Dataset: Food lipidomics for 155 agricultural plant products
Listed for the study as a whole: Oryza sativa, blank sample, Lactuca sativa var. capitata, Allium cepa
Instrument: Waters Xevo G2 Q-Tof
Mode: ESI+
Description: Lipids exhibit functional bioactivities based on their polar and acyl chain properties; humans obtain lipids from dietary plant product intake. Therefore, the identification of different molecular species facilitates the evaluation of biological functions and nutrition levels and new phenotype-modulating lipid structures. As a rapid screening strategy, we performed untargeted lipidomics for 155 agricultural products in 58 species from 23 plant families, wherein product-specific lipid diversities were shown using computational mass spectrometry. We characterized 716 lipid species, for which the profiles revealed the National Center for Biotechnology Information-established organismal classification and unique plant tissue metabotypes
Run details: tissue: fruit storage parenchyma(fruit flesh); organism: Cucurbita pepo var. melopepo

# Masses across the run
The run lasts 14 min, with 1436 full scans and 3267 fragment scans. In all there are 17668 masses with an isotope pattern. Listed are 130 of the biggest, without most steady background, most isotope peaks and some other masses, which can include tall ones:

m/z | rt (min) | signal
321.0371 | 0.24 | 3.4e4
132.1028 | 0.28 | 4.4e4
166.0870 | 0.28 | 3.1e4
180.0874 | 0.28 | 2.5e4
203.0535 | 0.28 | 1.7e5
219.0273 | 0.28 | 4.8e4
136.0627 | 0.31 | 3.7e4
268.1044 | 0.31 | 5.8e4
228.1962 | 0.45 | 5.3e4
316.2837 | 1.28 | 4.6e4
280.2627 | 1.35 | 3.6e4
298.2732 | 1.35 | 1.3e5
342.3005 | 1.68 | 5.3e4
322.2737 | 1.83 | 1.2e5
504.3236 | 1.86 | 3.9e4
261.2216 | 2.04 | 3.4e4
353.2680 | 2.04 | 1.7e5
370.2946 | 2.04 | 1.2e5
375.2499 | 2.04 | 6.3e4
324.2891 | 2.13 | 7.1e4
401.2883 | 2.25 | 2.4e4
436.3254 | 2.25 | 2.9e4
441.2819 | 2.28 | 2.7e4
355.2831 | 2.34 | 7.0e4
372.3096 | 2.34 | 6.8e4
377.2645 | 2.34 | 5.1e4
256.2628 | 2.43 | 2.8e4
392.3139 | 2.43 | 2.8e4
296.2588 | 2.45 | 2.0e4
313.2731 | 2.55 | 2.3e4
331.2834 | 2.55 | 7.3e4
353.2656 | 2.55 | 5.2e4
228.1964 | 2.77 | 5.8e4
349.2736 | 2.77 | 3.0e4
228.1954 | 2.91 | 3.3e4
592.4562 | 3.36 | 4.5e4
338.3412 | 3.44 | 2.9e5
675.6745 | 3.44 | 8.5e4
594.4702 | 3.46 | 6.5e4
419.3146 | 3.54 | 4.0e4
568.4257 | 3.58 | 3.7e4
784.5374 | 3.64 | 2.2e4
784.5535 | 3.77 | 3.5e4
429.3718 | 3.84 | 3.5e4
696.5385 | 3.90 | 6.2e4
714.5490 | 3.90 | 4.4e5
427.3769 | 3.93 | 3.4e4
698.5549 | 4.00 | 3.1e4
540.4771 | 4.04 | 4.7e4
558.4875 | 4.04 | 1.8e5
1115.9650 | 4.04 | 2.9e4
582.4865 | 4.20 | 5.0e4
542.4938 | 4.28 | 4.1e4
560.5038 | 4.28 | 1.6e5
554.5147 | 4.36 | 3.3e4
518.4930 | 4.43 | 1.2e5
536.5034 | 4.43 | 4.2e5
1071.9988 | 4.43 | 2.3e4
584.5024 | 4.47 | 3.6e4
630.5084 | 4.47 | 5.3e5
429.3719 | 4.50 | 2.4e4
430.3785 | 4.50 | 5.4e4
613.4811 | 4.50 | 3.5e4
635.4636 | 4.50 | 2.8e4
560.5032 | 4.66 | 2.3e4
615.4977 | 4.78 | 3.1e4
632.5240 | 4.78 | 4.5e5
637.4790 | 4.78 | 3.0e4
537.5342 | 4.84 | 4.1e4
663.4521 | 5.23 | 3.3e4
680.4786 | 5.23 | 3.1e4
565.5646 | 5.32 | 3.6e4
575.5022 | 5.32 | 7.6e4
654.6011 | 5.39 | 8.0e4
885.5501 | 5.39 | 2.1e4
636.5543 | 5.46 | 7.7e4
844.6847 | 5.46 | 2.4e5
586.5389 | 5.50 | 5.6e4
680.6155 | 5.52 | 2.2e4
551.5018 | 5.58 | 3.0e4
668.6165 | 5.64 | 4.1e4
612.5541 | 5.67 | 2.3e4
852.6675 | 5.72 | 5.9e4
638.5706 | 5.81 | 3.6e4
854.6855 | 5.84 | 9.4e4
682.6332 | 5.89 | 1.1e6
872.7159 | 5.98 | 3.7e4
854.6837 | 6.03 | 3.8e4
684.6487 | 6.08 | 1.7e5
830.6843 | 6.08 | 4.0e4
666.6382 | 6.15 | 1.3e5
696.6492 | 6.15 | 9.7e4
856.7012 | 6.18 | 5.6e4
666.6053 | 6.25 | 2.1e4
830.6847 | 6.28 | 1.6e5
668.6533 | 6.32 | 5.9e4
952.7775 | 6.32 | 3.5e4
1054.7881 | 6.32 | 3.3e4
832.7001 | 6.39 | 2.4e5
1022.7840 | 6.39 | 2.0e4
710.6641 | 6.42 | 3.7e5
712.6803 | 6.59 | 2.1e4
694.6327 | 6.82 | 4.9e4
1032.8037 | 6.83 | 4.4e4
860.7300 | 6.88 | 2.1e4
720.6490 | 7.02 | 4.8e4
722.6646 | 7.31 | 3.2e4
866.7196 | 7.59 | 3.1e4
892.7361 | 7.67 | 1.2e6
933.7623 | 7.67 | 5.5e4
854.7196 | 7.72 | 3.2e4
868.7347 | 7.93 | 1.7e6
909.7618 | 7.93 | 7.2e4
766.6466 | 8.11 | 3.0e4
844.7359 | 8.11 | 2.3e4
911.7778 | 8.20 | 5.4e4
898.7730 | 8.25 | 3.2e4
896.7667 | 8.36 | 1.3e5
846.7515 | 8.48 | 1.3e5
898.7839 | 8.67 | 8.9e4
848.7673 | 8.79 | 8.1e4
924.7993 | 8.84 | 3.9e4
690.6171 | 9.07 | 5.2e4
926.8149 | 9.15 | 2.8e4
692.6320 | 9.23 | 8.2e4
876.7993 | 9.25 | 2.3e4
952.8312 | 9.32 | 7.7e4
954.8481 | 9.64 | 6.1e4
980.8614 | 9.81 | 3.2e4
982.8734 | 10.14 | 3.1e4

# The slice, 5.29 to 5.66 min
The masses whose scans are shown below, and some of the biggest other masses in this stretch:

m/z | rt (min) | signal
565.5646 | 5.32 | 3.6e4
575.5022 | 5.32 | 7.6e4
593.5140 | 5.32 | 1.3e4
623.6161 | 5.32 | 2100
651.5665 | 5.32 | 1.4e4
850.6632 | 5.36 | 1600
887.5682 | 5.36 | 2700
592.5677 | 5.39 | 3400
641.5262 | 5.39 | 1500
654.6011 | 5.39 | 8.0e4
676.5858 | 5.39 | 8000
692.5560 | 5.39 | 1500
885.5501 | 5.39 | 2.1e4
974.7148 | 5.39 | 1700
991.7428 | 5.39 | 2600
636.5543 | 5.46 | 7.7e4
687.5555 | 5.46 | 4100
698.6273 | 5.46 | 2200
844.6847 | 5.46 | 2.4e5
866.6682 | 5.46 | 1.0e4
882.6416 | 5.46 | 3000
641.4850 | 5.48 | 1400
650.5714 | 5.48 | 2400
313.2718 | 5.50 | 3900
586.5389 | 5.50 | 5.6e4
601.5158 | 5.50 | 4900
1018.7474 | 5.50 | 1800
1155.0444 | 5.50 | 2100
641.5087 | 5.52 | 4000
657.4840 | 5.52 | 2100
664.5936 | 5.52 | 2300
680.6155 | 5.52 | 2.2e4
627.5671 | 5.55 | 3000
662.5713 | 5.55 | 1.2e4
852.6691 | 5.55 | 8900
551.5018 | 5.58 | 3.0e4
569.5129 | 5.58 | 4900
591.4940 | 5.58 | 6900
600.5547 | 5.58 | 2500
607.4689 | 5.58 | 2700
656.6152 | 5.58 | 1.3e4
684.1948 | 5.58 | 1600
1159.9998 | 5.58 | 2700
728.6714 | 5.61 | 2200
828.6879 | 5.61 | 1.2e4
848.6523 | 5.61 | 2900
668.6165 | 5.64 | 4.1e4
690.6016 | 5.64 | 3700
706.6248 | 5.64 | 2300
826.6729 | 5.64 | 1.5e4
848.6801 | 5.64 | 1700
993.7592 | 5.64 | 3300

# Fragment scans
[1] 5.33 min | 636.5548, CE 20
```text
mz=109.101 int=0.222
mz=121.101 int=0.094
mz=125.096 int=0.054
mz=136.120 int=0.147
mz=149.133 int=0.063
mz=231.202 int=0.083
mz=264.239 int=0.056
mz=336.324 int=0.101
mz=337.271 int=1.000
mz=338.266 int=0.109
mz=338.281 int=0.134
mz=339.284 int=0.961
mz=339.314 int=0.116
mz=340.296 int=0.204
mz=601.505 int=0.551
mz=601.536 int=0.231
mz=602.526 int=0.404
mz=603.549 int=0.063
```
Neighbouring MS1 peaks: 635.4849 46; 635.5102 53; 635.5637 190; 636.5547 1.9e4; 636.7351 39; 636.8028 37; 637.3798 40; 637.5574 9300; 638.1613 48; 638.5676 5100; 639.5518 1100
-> C39H74NO5+; most likely C39H70O5 as [M+NH4]+. No structure assigned. Estimated probability 0.93. Class: Glycerolipids.
Annotated peaks: 338.266: C20H36NO3+ | 337.271: C21H37O3+ | 336.324: C22H42NO+ | 149.133: C11H17+ | 125.096: C8H13O+ | 121.101: C9H13+ | 109.101: C8H13+

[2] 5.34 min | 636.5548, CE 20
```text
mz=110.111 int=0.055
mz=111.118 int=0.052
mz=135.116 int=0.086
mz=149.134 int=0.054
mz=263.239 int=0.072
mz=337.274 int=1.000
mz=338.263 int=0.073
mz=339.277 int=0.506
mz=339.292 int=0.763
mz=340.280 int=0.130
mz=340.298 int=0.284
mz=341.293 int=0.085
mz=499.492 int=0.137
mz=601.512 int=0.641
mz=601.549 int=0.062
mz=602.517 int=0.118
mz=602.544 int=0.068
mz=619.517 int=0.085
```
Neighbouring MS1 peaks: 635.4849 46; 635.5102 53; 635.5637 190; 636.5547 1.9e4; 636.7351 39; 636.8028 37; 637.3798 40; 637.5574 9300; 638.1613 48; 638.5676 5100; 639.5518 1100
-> Composition C39H74NO5+; not identified further. Estimated probability 1.00. Class: Glycerolipids.
Annotated peaks: 499.492: C35H63O+ (C4H11NO4 lost) | 337.274: C21H37O3+ | 263.239: C18H31O+ | 149.134: C11H17+ | 135.116: C10H15+ | 111.118: C8H15+

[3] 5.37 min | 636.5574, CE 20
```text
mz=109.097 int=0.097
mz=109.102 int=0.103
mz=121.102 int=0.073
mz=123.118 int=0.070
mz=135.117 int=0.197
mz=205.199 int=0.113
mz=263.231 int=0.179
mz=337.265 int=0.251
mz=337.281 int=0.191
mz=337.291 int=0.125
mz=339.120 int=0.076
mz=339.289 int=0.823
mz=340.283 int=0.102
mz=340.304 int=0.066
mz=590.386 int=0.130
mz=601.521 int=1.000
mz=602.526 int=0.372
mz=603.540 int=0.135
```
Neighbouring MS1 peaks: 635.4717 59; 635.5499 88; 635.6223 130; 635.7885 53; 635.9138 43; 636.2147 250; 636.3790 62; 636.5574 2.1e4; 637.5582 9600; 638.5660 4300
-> C39H74NO5+; most likely C39H70O5 as [M+NH4]+. No structure assigned. Estimated probability 0.94.
Annotated peaks: 601.521: C39H69O4+ (H2O + NH3 lost) | 340.283: C20H38NO3+ | 339.289: C21H39O3+ | 337.291: C25H37+ | 135.117: C10H15+ | 123.118: C9H15+ | 121.102: C9H13+ | 109.102: C8H13+

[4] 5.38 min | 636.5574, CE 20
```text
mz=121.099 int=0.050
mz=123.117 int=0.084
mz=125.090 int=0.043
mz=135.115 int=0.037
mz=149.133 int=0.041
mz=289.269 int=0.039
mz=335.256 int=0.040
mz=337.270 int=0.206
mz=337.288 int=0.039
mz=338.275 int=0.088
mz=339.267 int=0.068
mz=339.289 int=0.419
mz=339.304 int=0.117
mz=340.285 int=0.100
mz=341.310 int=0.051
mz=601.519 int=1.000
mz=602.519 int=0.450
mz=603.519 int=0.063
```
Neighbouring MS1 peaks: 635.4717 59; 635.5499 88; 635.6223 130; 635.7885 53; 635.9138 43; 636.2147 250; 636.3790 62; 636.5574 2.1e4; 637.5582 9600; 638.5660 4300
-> Composition C39H74NO5+; not identified further. Estimated probability 1.00. Class: Glycerolipids.
Annotated peaks: 602.519: C38H68NO4+ | 601.519: C39H69O4+ (H2O + NH3 lost) | 340.285: C20H38NO3+ | 339.304: C25H39+ | 339.289: C21H39O3+ | 339.267: C24H35O+ | 335.256: C21H35O3+ | 149.133: C11H17+ | 123.117: C9H15+

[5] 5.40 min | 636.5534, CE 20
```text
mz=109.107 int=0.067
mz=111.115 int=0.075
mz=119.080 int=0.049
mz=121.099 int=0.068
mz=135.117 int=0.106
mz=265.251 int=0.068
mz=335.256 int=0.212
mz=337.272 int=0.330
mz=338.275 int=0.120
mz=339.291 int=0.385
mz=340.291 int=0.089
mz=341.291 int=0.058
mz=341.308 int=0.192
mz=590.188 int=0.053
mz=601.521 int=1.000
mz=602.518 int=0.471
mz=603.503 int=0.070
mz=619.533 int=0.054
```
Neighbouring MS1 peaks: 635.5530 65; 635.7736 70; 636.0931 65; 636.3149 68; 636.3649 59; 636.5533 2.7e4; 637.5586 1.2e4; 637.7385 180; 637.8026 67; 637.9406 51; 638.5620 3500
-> Composition C39H74NO5+; not identified further. Estimated probability 1.00. Class: Glycerolipids.
Annotated peaks: 619.533: C39H71O5+ (NH3 lost) | 602.518: C38H68NO4+ | 601.521: C39H69O4+ (H2O + NH3 lost) | 339.291: C21H39O3+ | 337.272: C21H37O3+ | 335.256: C21H35O3+ | 265.251: C18H33O+ | 135.117: C10H15+

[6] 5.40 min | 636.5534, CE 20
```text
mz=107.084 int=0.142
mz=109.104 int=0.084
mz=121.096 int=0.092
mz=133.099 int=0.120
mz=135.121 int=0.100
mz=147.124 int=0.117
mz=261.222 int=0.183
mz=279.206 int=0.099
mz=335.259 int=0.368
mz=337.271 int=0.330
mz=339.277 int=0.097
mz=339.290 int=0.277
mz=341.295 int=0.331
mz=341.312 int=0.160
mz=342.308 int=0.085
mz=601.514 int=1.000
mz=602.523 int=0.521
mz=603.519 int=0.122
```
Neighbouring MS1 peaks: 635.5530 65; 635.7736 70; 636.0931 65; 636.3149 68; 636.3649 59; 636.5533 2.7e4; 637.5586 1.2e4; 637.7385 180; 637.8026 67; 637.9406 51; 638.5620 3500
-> Composition C39H74NO5+; not identified further. Estimated probability 0.99. Class: Glycerolipids.
Annotated peaks: 601.514: C39H69O4+ (H2O + NH3 lost) | 339.290: C21H39O3+ | 337.271: C21H37O3+ | 335.259: C21H35O3+ | 261.222: C18H29O+ | 107.084: C8H11+

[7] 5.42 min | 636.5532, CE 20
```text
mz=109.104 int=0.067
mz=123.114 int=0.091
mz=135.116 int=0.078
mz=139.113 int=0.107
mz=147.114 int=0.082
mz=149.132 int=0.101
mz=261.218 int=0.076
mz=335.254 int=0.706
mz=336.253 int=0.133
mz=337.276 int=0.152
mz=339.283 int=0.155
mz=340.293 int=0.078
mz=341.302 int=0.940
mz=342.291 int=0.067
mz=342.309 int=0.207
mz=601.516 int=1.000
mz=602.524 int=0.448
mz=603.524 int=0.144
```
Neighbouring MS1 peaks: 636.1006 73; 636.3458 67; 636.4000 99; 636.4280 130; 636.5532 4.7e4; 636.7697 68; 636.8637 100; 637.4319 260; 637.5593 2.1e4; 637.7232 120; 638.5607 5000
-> Level 3: DG 18:0_18:3 | C39H70O5 | [M+NH4]+.
Annotated peaks: 601.516: C39H69O4+ (H2O + NH3 lost) | 341.302: C21H41O3+ | 337.276: C21H37O3+ | 336.253: C20H34NO3+ | 149.132: C11H17+ | 139.113: C9H15O+ | 135.116: C10H15+

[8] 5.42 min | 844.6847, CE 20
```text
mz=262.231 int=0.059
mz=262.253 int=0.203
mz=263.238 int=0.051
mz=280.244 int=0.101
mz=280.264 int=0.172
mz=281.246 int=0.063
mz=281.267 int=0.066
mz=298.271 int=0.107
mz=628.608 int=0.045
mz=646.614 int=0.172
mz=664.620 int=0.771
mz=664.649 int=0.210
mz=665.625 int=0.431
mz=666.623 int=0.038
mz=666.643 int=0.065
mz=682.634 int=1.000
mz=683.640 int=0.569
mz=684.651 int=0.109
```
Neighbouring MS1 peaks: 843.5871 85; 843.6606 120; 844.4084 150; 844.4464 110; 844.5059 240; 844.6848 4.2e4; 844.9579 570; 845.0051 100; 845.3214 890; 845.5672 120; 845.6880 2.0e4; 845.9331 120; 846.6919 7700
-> C48H94NO10+; most likely C48H93NO10 as [M+H]+. No structure assigned. Estimated probability 0.95.
Annotated peaks: 684.651: C42H86NO5+ (C6H8O5 lost) | 683.640: C46H83O3+ | 682.634: C42H84NO5+ (C6H10O5 lost) | 666.643: C42H84NO4+ (C6H10O6 lost) | 665.625: C46H81O2+ | 664.620: C42H82NO4+ (C6H12O6 lost) | 646.614: C42H80NO3+ (C6H14O7 lost) | 281.246: C18H33O2+ | 280.264: C18H34NO+ | 263.238: C18H31O+ | 262.253: C18H32N+

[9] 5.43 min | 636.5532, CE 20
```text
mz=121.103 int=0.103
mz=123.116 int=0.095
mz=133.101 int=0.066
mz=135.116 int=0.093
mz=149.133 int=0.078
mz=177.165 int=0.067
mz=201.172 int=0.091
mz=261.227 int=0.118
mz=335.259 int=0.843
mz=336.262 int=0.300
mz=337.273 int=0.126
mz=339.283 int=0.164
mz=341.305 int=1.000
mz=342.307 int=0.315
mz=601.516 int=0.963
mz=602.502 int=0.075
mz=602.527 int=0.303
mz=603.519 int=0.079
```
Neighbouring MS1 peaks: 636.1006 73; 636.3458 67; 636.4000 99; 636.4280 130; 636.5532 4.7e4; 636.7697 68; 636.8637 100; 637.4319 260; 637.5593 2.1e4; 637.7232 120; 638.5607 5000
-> [M+NH4]+ of DG 18:0_18:3, C39H70O5 (rule-based lipid annotation).
Annotated peaks: 601.516: C39H69O4+ (H2O + NH3 lost) | 341.305: C21H41O3+ | 337.273: C21H37O3+ | 335.259: C21H35O3+ | 177.165: C13H21+ | 149.133: C11H17+ | 135.116: C10H15+ | 133.101: C10H13+ | 123.116: C9H15+ | 121.103: C9H13+

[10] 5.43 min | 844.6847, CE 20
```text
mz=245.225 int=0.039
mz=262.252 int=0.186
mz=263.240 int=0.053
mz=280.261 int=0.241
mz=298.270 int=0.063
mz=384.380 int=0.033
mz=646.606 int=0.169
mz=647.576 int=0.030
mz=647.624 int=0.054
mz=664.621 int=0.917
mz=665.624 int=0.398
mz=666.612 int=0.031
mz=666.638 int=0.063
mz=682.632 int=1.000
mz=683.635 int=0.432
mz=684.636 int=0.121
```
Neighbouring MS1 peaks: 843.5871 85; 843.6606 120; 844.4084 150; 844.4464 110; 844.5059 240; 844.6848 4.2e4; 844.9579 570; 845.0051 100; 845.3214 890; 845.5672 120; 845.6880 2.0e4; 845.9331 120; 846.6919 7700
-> C48H94NO10+; most likely C48H93NO10 as [M+H]+. No structure assigned. Estimated probability 0.97. Class: Sphingolipids.
Annotated peaks: 682.632: C42H84NO5+ (C6H10O5 lost) | 666.638: C42H84NO4+ (C6H10O6 lost) | 664.621: C42H82NO4+ (C6H12O6 lost) | 280.261: C18H34NO+ | 262.252: C18H32N+

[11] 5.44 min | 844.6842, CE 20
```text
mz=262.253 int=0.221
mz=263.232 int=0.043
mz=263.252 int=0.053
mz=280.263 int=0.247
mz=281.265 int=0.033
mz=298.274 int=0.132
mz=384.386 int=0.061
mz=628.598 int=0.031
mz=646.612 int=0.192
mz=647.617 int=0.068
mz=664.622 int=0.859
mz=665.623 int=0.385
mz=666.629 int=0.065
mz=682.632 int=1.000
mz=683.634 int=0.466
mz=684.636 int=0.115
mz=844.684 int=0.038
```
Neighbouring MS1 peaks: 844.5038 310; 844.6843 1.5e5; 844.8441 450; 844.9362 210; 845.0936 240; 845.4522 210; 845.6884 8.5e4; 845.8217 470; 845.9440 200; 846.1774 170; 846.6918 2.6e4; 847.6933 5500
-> C48H94NO10+; most likely C48H93NO10 as [M+H]+. No structure assigned. Estimated probability 0.97. Class: Sphingolipids.
Annotated peaks: 844.684: precursor | 682.632: C42H84NO5+ (C6H10O5 lost) | 665.623: C46H81O2+ | 664.622: C42H82NO4+ (C6H12O6 lost) | 646.612: C42H80NO3+ (C6H14O7 lost) | 384.386: C24H50NO2+ | 298.274: C18H36NO2+ | 280.263: C18H34NO+ | 262.253: C18H32N+

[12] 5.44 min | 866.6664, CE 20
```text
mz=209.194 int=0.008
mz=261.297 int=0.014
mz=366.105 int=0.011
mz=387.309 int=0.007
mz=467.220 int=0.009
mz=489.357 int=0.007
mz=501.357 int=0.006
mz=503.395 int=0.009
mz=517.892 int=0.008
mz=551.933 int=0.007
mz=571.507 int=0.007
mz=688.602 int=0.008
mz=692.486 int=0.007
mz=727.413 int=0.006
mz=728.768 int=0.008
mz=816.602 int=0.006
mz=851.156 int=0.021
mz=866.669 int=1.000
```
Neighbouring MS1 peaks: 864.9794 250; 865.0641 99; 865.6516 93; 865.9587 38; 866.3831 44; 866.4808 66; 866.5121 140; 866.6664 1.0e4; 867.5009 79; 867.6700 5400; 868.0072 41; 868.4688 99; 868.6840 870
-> Elutes with scan 8, and together they fit one molecule, C48H93NO10, as [M+H]+ there and [M+Na]+ here. So this ion is probably C48H93NNaO10+.

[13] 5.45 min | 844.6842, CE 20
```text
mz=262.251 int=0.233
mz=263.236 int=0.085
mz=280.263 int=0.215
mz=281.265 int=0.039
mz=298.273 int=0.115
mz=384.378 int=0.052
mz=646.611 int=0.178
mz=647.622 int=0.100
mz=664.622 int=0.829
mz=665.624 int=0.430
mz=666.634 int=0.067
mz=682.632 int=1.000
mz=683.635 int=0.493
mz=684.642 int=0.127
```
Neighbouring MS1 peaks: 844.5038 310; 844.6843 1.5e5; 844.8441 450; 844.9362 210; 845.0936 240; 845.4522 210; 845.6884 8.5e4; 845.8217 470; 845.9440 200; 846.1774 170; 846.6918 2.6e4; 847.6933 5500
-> C48H94NO10+; most likely C48H93NO10 as [M+H]+. No structure assigned. Estimated probability 0.98. Class: Sphingolipids.
Annotated peaks: 682.632: C42H84NO5+ (C6H10O5 lost) | 666.634: C42H84NO4+ (C6H10O6 lost) | 665.624: C46H81O2+ | 664.622: C42H82NO4+ (C6H12O6 lost) | 646.611: C42H80NO3+ (C6H14O7 lost) | 298.273: C18H36NO2+ | 280.263: C18H34NO+ | 263.236: C18H31O+ | 262.251: C18H32N+

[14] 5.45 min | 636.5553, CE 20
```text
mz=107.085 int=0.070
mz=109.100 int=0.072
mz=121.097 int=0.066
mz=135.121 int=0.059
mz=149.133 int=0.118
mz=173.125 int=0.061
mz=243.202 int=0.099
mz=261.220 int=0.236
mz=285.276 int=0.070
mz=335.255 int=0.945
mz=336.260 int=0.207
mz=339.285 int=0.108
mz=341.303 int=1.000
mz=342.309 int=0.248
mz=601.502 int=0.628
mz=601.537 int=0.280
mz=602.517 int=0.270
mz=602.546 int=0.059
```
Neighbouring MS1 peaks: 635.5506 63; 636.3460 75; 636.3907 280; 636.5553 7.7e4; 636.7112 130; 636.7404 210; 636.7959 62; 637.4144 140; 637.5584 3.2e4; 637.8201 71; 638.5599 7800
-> Composition C39H74NO5+; not identified further. Estimated probability 1.00. Class: Glycerolipids.
Annotated peaks: 602.517: C38H68NO4+ | 341.303: C21H41O3+ | 335.255: C21H35O3+ | 285.276: C18H37O2+ | 261.220: C18H29O+ | 149.133: C11H17+ | 109.100: C8H13+ | 107.085: C8H11+

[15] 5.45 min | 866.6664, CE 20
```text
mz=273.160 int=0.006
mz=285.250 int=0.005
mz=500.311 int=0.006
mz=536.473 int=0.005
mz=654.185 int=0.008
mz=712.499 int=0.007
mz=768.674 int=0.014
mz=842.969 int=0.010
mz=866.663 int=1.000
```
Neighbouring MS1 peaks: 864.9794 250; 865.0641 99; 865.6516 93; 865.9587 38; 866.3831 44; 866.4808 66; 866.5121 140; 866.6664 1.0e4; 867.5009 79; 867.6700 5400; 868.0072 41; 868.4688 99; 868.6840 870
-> Elutes with scan 8, and the two masses fit one molecule, C48H93NO10, as [M+H]+ there and [M+Na]+ here. Lipid HexCer 42:1;O4 (C48H93NO10, [M+Na]+); chains and positions are not fixed. This ion alone may not settle the call. Estimated probability 0.91.
Annotated peaks: 866.663: precursor | 712.499: C37H71NNaO10+ (C11H22 lost)

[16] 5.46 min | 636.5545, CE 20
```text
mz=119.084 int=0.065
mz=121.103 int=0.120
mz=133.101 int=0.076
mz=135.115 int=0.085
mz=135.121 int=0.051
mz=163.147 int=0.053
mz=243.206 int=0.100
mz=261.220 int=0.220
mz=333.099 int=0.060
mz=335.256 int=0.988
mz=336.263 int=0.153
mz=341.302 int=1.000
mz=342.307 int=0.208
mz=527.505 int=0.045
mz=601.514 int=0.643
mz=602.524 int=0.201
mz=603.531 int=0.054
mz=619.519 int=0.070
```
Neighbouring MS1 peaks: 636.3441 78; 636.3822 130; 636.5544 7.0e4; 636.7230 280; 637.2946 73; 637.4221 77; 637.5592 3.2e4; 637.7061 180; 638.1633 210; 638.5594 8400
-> [M+NH4]+ of DG 18:0_18:3, C39H70O5 (rule-based lipid annotation).
Annotated peaks: 601.514: C39H69O4+ (H2O + NH3 lost) | 527.505: C33H67O4+ (C6H7NO lost) | 341.302: C21H41O3+ | 335.256: C21H35O3+ | 261.220: C18H29O+ | 163.147: C12H19+ | 133.101: C10H13+ | 121.103: C9H13+ | 119.084: C9H11+

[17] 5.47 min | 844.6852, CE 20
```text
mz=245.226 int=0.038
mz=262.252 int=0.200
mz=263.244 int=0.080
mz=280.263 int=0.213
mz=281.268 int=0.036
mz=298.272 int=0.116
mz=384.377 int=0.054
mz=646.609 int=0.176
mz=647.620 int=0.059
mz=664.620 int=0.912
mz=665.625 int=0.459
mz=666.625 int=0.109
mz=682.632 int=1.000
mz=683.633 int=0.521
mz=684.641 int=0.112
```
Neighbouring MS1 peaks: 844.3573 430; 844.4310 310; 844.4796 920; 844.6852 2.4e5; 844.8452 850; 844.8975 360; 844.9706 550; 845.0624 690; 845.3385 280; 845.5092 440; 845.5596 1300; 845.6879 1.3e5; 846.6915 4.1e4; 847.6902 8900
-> Comes out with scan 15, and the two masses fit one molecule, C48H93NO10, as [M+Na]+ there and [M+H]+ here. That would make the ion C48H94NO10+.
Annotated peaks: 683.633: C46H83O3+ | 682.632: C42H84NO5+ (C6H10O5 lost) | 665.625: C46H81O2+ | 664.620: C42H82NO4+ (C6H12O6 lost) | 646.609: C42H80NO3+ (C6H14O7 lost) | 298.272: C18H36NO2+ | 280.263: C18H34NO+ | 262.252: C18H32N+

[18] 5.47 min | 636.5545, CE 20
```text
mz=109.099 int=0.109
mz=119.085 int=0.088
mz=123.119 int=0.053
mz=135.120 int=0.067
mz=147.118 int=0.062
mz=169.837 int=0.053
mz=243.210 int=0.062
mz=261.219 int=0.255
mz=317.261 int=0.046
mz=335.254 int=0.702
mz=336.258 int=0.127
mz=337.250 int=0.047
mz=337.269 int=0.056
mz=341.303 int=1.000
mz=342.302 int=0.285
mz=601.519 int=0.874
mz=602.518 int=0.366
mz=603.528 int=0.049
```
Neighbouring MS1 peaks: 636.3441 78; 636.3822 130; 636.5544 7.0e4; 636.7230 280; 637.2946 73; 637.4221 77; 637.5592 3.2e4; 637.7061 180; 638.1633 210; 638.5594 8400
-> Composition C39H74NO5+; not identified further. Estimated probability 1.00. Class: Glycerolipids.
Annotated peaks: 602.518: C38H68NO4+ | 601.519: C39H69O4+ (H2O + NH3 lost) | 342.302: C20H40NO3+ | 341.303: C21H41O3+ | 337.250: C24H33O+ | 261.219: C18H29O+ | 243.210: C18H27+ | 147.118: C11H15+ | 119.085: C9H11+

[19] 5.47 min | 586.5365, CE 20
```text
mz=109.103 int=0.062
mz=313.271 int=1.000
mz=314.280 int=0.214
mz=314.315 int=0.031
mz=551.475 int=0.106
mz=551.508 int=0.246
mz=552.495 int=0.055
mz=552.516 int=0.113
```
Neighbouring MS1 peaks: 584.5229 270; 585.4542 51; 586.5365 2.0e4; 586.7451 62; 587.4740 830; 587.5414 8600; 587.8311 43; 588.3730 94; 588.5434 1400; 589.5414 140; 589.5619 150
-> Lipid: DG 16:0_16:0 (C35H68O5, [M+NH4]+). Branching and the place of the chain on the backbone are not determined.
Annotated peaks: 552.495: C34H66NO4+ | 551.508: C35H67O4+ (H2O + NH3 lost) | 313.271: C19H37O3+

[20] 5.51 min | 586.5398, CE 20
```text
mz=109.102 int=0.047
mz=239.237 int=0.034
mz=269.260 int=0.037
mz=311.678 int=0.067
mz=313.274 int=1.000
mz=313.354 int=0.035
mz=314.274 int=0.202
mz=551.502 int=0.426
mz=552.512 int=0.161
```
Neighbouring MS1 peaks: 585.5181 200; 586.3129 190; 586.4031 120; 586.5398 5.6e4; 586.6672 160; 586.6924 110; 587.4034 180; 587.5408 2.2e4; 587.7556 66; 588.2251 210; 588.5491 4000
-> The fragments point to diacylglycerol: DG 16:0_16:0, C35H68O5, [M+NH4]+. The spectrum gives chain length, not branching or attachment site.
Annotated peaks: 551.502: C35H67O4+ (H2O + NH3 lost) | 313.274: C19H37O3+ | 109.102: C8H13+

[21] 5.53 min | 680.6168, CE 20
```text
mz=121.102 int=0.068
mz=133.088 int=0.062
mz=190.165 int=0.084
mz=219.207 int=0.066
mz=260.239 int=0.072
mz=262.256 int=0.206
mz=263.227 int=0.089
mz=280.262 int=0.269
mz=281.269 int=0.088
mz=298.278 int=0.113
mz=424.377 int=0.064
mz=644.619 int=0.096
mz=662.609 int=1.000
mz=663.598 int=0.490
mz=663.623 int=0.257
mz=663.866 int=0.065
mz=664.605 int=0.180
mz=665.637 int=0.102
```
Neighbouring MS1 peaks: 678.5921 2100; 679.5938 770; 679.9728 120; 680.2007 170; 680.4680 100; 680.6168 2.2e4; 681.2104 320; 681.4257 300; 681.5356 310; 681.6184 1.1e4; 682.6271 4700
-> Best ion formula, uncertain: C42H82NO5+. Estimated probability 0.83.
Annotated peaks: 663.598: C42H79O5+ (NH3 lost) | 662.609: C42H80NO4+ (H2O lost) | 424.377: C26H50NO3+ | 280.262: C18H34NO+ | 260.239: C18H30N+ | 121.102: C9H13+

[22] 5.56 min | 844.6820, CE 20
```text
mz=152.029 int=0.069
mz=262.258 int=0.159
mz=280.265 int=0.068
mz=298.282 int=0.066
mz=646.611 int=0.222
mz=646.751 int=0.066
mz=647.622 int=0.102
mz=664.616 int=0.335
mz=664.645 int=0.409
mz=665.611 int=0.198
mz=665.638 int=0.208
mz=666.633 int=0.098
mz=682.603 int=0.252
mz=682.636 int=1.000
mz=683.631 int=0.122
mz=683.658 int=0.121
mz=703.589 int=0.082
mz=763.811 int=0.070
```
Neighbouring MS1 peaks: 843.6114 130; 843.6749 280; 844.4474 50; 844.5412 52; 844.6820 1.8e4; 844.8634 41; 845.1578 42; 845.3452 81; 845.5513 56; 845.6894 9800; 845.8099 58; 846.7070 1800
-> Appears at about the same time as scan 15, and the two masses fit one molecule, C48H93NO10, as [M+Na]+ there and [M+H]+ here. So this ion is probably C48H94NO10+.
Annotated peaks: 683.658: C43H87O5+ (C5H7NO5 lost) | 683.631: C46H83O3+ | 682.636: C42H84NO5+ (C6H10O5 lost) | 682.603: C41H80NO6+ (C7H14O4 lost) | 665.638: C43H85O4+ (C5H9NO6 lost) | 665.611: C42H81O5+ (C6H13NO5 lost) | 664.645: C46H82NO+ | 646.611: C42H80NO3+ (C6H14O7 lost) | 280.265: C18H34NO+

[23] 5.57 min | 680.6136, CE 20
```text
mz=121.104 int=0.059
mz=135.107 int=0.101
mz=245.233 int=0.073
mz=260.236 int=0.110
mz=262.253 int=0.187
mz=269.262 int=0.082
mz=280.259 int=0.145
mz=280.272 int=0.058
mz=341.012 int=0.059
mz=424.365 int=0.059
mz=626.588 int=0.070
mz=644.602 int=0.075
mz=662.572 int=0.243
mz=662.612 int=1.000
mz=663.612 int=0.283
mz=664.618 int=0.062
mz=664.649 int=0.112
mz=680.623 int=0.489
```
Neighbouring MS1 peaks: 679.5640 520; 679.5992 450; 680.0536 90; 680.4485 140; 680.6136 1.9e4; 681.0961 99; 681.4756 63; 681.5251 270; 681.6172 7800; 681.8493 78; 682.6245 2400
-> Best ion formula, uncertain: C42H82NO5+. Estimated probability 0.59.
Annotated peaks: 680.623: precursor | 662.612: C42H80NO4+ (H2O lost) | 644.602: C42H78NO3+ (2 H2O lost) | 626.588: C42H76NO2+ (3 H2O lost) | 262.253: C18H32N+ | 260.236: C18H30N+

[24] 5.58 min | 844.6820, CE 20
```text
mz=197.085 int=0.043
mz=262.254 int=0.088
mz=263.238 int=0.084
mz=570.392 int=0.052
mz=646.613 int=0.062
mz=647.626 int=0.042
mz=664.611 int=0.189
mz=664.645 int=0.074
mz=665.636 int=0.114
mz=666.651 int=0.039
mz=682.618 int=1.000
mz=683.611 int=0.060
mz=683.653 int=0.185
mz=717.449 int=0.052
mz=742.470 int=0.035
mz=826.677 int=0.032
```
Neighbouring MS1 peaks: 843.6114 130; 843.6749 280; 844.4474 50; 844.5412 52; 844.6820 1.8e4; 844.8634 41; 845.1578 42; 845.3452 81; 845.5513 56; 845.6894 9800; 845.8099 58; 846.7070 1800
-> Elutes with scan 15, and together they fit one molecule, C48H93NO10, as [M+Na]+ there and [M+H]+ here. That would make the ion C48H94NO10+.
Annotated peaks: 683.653: C43H87O5+ (C5H7NO5 lost) | 682.618: C45H80NO3+ | 664.645: C46H82NO+ | 646.613: C42H80NO3+ (C6H14O7 lost) | 263.238: C18H31O+ | 262.254: C18H32N+

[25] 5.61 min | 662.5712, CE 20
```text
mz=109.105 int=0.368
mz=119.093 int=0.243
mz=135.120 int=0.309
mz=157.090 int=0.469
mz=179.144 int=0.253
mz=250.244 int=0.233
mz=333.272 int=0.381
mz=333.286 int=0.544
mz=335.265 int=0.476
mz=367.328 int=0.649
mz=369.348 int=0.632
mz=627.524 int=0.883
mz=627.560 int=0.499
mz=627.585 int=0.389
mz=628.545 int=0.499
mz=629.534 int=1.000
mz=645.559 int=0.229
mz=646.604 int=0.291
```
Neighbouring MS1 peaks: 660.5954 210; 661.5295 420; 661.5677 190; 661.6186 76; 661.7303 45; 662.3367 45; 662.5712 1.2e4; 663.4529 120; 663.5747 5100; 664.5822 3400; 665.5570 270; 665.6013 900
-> Best ion formula, uncertain: C41H76NO5+.

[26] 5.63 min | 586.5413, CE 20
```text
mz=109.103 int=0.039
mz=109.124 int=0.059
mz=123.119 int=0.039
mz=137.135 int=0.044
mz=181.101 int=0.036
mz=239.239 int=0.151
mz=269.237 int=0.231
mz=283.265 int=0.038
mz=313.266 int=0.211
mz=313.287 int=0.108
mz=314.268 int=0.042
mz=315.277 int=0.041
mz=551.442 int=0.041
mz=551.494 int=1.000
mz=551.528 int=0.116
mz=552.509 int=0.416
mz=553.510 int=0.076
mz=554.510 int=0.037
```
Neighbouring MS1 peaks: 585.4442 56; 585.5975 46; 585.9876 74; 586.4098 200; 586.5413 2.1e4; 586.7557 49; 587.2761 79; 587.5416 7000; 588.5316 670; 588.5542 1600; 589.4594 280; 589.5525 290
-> Composition C35H72NO5+; not identified further.

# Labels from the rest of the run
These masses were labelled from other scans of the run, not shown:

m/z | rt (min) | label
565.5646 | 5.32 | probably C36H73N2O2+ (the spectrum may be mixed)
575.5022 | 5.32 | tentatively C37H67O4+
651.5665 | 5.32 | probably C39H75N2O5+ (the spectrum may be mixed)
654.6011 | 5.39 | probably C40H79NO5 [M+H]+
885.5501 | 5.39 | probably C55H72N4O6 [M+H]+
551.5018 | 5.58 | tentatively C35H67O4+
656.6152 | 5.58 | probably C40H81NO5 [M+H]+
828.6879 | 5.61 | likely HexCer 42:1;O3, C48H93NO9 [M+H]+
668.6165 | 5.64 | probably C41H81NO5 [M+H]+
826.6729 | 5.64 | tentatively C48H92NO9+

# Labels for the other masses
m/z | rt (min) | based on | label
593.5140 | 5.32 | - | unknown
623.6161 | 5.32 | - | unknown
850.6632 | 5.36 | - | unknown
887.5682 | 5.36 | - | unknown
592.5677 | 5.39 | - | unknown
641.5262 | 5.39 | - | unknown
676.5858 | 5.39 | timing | probably [M+Na]+ of the molecule that gives 654.6011 (C40H79NO5)
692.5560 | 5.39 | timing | probably [M+K]+ of the molecule that gives 654.6011 (C40H79NO5)
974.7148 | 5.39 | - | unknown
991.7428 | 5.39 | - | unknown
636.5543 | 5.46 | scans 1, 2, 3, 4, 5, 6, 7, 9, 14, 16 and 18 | DG 18:0_18:3, C39H70O5 [M+NH4]+
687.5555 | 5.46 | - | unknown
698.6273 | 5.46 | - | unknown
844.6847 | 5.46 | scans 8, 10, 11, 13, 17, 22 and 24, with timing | probably [M+H]+ of the molecule that gives 866.6682 (likely HexCer 42:1;O4)
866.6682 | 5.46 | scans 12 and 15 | likely HexCer 42:1;O4, C48H93NO10 [M+Na]+
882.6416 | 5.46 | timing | probably [M+K]+ of the molecule that gives 866.6682 (likely HexCer 42:1;O4)
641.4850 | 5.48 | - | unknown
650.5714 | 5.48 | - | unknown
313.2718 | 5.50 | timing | probably an in-source fragment of the molecule that gives 586.5389 (DG 16:0_16:0)
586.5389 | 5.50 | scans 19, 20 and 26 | DG 16:0_16:0, C35H68O5 [M+NH4]+
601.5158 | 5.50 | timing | probably [M+H-H2O]+ of the molecule that gives 636.5543 (DG 18:0_18:3)
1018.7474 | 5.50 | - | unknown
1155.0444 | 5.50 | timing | probably [2M+NH4]+ of the molecule that gives 586.5389 (DG 16:0_16:0)
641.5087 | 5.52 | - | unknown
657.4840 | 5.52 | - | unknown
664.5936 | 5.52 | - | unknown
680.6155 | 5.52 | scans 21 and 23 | tentatively C42H82NO5+
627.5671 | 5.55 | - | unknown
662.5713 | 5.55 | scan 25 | tentatively C41H76NO5+
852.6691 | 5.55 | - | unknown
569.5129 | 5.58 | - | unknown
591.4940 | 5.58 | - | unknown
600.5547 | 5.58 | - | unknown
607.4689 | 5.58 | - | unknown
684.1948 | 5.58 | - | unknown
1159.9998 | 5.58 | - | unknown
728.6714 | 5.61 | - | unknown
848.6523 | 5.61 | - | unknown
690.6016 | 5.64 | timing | probably [M+Na]+ of the molecule that gives 668.6165 (C41H81NO5)
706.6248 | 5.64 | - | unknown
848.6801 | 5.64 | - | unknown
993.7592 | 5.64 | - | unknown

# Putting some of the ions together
- At 5.39 min, 3 masses probably come from one molecule, C40H79NO5: 654.6011 [M+H]+, 676.5858 [M+Na]+ and 692.5560 [M+K]+.
- At 5.46 min, 2 masses probably come from one molecule, DG 18:0_18:3 (C39H70O5): 636.5543 [M+NH4]+ and 601.5158 [M+H-H2O]+.
- At 5.46 min, 3 masses probably come from one molecule, likely HexCer 42:1;O4 (C48H93NO10): 866.6682 [M+Na]+, 844.6847 [M+H]+ and 882.6416 [M+K]+.
- At 5.50 min, 3 masses probably come from one molecule, DG 16:0_16:0 (C35H68O5): 586.5389 [M+NH4]+, 1155.0444 [2M+NH4]+ and 313.2718 fragment.
- At 5.64 min, 2 masses probably come from one molecule, C41H81NO5: 668.6165 [M+H]+ and 690.6016 [M+Na]+.